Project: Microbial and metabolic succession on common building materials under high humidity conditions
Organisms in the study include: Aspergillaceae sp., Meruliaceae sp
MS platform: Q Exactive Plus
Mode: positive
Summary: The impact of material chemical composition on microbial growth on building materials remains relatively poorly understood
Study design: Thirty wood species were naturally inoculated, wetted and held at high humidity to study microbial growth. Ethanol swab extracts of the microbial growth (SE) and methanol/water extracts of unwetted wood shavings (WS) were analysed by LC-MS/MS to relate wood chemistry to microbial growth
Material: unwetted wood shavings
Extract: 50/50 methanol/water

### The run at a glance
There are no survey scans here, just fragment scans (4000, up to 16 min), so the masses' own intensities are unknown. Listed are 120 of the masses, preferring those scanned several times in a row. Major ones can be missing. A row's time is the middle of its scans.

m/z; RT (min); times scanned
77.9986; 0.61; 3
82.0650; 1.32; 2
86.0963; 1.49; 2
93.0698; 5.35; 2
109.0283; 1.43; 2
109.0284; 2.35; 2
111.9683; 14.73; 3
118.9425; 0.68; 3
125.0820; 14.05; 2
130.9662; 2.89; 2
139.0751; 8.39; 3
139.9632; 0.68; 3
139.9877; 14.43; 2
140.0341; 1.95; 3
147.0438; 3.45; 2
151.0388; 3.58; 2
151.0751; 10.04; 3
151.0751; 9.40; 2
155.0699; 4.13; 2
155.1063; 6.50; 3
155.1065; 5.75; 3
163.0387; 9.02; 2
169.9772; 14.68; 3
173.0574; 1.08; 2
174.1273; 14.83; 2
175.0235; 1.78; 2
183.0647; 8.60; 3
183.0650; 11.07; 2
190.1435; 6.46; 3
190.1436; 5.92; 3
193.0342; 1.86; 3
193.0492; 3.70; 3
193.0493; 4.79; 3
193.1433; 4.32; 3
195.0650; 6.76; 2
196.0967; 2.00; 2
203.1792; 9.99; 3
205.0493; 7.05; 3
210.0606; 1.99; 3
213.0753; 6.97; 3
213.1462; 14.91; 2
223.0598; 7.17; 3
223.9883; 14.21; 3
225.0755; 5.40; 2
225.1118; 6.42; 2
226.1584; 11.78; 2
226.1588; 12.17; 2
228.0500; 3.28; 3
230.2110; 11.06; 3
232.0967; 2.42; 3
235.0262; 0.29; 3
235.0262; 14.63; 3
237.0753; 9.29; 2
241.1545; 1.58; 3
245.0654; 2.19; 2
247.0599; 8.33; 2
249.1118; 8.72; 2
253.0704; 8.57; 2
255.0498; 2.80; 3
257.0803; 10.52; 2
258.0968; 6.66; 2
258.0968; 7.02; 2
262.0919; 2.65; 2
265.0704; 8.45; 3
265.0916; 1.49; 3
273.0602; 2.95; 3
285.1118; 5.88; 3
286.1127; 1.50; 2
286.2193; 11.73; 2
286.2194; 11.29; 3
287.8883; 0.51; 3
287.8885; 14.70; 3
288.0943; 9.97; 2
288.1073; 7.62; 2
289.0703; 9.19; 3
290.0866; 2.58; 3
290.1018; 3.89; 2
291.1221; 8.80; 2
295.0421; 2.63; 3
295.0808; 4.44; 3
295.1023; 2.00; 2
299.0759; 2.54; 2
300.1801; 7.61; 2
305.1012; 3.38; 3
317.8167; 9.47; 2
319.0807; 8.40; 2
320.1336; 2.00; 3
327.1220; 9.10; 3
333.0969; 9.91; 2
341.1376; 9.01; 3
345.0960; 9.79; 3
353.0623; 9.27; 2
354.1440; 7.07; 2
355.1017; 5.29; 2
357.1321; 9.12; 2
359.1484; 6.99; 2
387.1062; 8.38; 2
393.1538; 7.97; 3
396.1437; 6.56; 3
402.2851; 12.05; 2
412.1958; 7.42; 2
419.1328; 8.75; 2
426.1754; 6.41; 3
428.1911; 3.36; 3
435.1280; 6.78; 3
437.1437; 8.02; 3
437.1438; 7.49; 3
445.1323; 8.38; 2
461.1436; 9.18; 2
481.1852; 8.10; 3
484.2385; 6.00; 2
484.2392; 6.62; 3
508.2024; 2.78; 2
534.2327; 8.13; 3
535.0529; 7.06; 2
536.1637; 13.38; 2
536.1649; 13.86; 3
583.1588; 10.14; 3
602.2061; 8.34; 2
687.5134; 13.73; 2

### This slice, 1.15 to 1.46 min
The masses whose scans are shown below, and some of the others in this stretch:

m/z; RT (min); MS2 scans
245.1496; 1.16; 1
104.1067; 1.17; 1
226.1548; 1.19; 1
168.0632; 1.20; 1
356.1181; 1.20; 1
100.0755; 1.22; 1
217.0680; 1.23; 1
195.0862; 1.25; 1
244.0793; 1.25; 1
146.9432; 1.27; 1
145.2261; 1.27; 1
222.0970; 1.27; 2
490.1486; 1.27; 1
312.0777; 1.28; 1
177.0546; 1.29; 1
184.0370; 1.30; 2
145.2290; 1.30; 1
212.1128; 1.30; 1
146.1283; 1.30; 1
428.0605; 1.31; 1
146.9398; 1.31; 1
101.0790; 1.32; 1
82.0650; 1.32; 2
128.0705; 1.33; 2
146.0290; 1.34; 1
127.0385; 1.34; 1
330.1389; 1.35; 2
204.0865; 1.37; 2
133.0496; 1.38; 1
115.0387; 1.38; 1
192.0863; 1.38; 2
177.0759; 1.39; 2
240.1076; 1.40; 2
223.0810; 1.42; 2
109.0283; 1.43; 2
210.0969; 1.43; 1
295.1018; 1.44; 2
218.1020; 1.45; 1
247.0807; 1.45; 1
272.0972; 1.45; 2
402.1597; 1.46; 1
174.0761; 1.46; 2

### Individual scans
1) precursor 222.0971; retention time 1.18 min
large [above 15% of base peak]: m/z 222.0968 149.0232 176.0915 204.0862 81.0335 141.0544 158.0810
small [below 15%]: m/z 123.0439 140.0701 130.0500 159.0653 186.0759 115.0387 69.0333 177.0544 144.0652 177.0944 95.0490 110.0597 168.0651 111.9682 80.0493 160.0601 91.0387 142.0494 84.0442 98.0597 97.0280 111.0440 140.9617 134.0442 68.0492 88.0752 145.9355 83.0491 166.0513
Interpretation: Mass differences fit H2O to 204.0862, 2 H2O to 186.0759, CH2O2 to 176.0915, CH2O2 + H2O to 158.0810. Fragments: 204.0862 C8H14NO5+, 176.0915 C7H14NO4+, 81.0335 C5H5O+. Likely formula C8H15NO6 ([M+H]+, ion C8H16NO6+).
Candidates for C8H15NO6 [M+H]+, with the chance of each:
O=C(O)C1CC(O)C(O)C(C(O)CO)N1 (0.18)
CC(NC(CCC(=O)O)C(=O)O)C(O)O (in silico) (0.03)
other (0.79)

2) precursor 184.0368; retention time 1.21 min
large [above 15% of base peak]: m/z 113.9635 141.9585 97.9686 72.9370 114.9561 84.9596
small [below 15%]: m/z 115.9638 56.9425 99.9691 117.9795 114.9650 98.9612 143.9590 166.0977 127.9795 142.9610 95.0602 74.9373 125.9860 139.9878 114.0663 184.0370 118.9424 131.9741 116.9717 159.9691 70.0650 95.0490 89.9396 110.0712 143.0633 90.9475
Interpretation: Composition C6H11KNO3+; not identified further. This ion alone may not settle the call. Some main peaks are unassigned, so the spectrum may be mixed.

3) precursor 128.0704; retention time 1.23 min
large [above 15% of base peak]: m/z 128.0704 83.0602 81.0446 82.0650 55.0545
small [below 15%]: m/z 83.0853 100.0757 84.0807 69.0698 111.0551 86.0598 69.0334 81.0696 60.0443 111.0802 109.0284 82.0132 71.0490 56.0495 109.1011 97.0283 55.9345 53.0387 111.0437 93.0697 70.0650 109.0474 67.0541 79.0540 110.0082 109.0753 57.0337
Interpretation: Mass differences fit CO to 100.0757, CO2 to 84.0807, CH2O2 to 82.0650. Fragments: 82.0650 C5H8N+, 55.0545 C4H7+. Likely formula C6H9NO2 ([M+H]+, ion C6H10NO2+).

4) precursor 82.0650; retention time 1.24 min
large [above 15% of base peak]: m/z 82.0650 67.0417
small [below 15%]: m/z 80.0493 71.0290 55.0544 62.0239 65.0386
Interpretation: Mass differences fit HCN to 55.0544. Composition C5H8N+; not identified further. A better scan would help confirm this.

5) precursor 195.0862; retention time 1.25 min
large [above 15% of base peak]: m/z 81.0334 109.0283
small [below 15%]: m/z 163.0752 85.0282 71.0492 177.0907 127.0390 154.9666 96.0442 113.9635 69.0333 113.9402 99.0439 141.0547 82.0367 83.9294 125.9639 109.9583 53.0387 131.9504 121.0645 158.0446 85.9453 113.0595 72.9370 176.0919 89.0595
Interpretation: C7H14O6, [M+H]+: Quebrachitol or an isomer (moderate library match). COC1C(O)C(O)C(O)C(O)C1O. (Organic oxygen compounds / Organooxygen compounds)

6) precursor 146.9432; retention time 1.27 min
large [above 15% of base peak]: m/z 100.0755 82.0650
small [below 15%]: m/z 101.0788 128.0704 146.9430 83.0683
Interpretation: No formula scored well. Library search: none.

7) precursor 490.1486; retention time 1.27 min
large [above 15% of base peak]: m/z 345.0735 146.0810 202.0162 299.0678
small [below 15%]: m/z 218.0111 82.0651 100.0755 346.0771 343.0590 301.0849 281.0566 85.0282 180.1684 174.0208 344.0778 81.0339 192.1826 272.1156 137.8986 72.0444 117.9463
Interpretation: Fragments with one fitting formula: 146.0810 C6H12NO3+, 100.0755 C5H10NO+, 82.0651 C5H8N+. No formula scored well. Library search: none.

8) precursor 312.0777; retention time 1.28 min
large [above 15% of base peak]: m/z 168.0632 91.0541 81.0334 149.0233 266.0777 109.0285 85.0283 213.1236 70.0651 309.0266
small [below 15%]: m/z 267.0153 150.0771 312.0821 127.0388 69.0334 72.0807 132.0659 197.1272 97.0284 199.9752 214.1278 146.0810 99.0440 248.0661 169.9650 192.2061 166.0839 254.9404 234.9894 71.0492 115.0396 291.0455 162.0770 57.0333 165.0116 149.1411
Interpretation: Fragments with one fitting formula: 109.0285 C6H5O2+, 91.0541 C7H7+, 85.0283 C4H5O2+, 81.0334 C5H5O+, 70.0651 C4H8N+. Commonly read as 91.0541 (benzyl or tropylium), 70.0651 (proline immonium), though other structures fit. No formula scored well. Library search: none.

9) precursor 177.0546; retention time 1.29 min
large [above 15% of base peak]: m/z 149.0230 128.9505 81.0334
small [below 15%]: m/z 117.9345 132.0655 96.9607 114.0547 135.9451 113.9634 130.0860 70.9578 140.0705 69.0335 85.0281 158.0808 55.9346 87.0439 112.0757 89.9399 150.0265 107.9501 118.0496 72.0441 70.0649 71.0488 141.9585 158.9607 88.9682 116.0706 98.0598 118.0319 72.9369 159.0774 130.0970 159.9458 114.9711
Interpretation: Mass differences fit C2H4 to 149.0230. [M+H-H2O]+ of C10H10O4; probably Monoethyl phthalate, CCOC(=O)c1ccccc1C(=O)O or a near isomer.
Candidates for C10H10O4 [M+H-H2O]+, with the chance of each:
Monoethyl phthalate, CCOC(=O)c1ccccc1C(=O)O (0.49)
other (0.51)

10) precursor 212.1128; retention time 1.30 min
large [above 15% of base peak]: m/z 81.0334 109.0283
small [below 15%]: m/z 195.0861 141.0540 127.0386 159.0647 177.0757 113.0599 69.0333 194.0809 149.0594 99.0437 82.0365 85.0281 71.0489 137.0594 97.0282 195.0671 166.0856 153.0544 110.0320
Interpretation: Appears at about the same time as scan 5, and together they fit one molecule, C7H14O6, as [M+H]+ there and [M+NH4]+ here. C7H14O6, [M+NH4]+: Quebrachitol or an isomer (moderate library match). C1(O)C(O)C(O)C(OC)C(O)C1O. Belongs to Organic oxygen compounds > Organooxygen compounds.

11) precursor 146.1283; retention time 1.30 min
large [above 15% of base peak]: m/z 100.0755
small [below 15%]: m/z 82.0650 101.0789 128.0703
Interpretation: Peaks explained: 100.0755 C5H10NO+, 82.0650 C5H8N+. Likely formula C6H15N3O ([M+H]+, ion C6H16N3O+).

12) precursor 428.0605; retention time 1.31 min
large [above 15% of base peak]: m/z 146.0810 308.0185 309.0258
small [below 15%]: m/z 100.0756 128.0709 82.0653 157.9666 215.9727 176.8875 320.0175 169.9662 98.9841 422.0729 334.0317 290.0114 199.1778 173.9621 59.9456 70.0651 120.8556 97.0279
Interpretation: Fragments with one fitting formula: 146.0810 C6H12NO3+, 128.0709 C6H10NO2+, 100.0756 C5H10NO+. No formula scored well. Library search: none.

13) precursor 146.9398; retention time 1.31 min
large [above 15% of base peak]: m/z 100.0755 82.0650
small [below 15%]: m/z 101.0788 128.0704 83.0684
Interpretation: No formula scored well. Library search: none.

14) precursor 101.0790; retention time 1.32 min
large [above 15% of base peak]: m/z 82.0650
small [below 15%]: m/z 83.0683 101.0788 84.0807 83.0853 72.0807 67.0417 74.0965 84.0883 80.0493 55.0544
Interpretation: Likely formula C5H9NO ([M+H]+, ion C5H10NO+). What was isolated is the M+1 isotope of that ion.

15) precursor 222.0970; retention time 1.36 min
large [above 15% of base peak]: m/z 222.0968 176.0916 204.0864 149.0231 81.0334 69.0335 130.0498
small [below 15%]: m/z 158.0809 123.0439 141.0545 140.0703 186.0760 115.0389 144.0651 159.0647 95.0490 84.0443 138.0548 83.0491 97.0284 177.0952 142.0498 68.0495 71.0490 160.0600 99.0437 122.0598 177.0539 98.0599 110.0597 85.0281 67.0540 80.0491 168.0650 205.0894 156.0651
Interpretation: Likely formula C8H15NO6 ([M+H]+, ion C8H16NO6+).
Candidates for C8H15NO6 [M+H]+, with the chance of each:
O=C(O)C1CC(O)C(O)C(C(O)CO)N1 (0.18)
CC(NC(CCC(=O)O)C(=O)O)C(O)O (in silico) (0.03)
other (0.79)

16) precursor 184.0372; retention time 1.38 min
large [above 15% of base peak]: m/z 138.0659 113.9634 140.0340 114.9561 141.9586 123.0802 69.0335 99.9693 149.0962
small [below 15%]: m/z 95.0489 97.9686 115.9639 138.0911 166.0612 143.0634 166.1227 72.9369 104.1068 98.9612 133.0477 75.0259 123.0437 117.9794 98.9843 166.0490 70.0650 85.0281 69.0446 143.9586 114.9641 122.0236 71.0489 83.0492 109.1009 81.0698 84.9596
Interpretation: Fragments with one fitting formula: 123.0437 C7H7O2+, 69.0335 C4H5O+. No formula scored well. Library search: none.

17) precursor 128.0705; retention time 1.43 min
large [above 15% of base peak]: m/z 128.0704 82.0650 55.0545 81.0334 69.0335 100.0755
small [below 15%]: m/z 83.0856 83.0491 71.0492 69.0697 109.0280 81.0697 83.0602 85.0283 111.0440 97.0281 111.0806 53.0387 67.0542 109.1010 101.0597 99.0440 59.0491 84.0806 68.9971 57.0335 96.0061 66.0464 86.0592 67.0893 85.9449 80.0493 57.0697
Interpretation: Composition C6H10NO2+; not identified further.

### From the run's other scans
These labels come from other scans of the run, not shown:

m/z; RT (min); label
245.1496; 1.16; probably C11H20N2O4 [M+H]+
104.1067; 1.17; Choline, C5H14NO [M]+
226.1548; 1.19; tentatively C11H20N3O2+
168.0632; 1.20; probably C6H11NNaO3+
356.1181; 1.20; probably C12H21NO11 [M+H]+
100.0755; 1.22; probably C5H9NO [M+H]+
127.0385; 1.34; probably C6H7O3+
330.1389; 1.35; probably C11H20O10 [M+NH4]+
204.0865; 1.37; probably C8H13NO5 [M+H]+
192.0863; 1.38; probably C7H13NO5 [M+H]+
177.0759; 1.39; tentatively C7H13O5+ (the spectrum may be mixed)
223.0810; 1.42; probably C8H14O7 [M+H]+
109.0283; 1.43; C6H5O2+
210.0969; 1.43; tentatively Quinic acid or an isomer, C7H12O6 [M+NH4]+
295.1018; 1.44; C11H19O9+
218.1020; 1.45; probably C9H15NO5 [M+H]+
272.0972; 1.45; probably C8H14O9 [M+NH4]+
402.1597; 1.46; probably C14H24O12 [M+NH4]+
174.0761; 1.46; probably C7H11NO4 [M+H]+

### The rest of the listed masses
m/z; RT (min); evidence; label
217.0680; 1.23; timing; probably [M+Na]+ of the molecule that gives 195.0862 (tentatively Quebrachitol or an isomer)
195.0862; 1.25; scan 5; tentatively Quebrachitol or an isomer, C7H14O6 [M+H]+
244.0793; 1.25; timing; probably [M+Na]+ of the molecule that gives 222.0970 (C8H15NO6)
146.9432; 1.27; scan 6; no label
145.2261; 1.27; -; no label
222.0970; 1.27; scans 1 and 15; probably C8H15NO6 [M+H]+
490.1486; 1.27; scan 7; no label
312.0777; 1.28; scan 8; no label
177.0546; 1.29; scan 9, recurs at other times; likely Monoethyl phthalate or an isomer, C10H10O4 [M+H-H2O]+, usually a lab contaminant (perhaps background, or a peak's tail)
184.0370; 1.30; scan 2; probably C6H11KNO3+ (the spectrum may be mixed)
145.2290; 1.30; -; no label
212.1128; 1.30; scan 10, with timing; probably [M+NH4]+ of the molecule that gives 195.0862 (tentatively Quebrachitol or an isomer)
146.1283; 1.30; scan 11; probably C6H15N3O [M+H]+
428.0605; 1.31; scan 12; no label
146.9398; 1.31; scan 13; no label
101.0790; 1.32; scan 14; perhaps an isotope peak of C5H10NO+
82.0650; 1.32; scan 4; probably C5H8N+
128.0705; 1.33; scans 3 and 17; probably C6H9NO2 [M+H]+
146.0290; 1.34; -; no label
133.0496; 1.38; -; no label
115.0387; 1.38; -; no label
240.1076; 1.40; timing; probably [M+NH4]+ of the molecule that gives 223.0810 (C8H14O7)
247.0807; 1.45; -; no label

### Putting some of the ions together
- At 1.25 min, 3 masses probably come from one molecule, tentatively Quebrachitol or an isomer (C7H14O6): 195.0862 [M+H]+, 217.0680 [M+Na]+ and 212.1128 [M+NH4]+.
- At 1.27 min, 2 masses probably come from one molecule, C8H15NO6: 222.0970 [M+H]+ and 244.0793 [M+Na]+.
- At 1.42 min, 2 masses probably come from one molecule, C8H14O7: 223.0810 [M+H]+ and 240.1076 [M+NH4]+.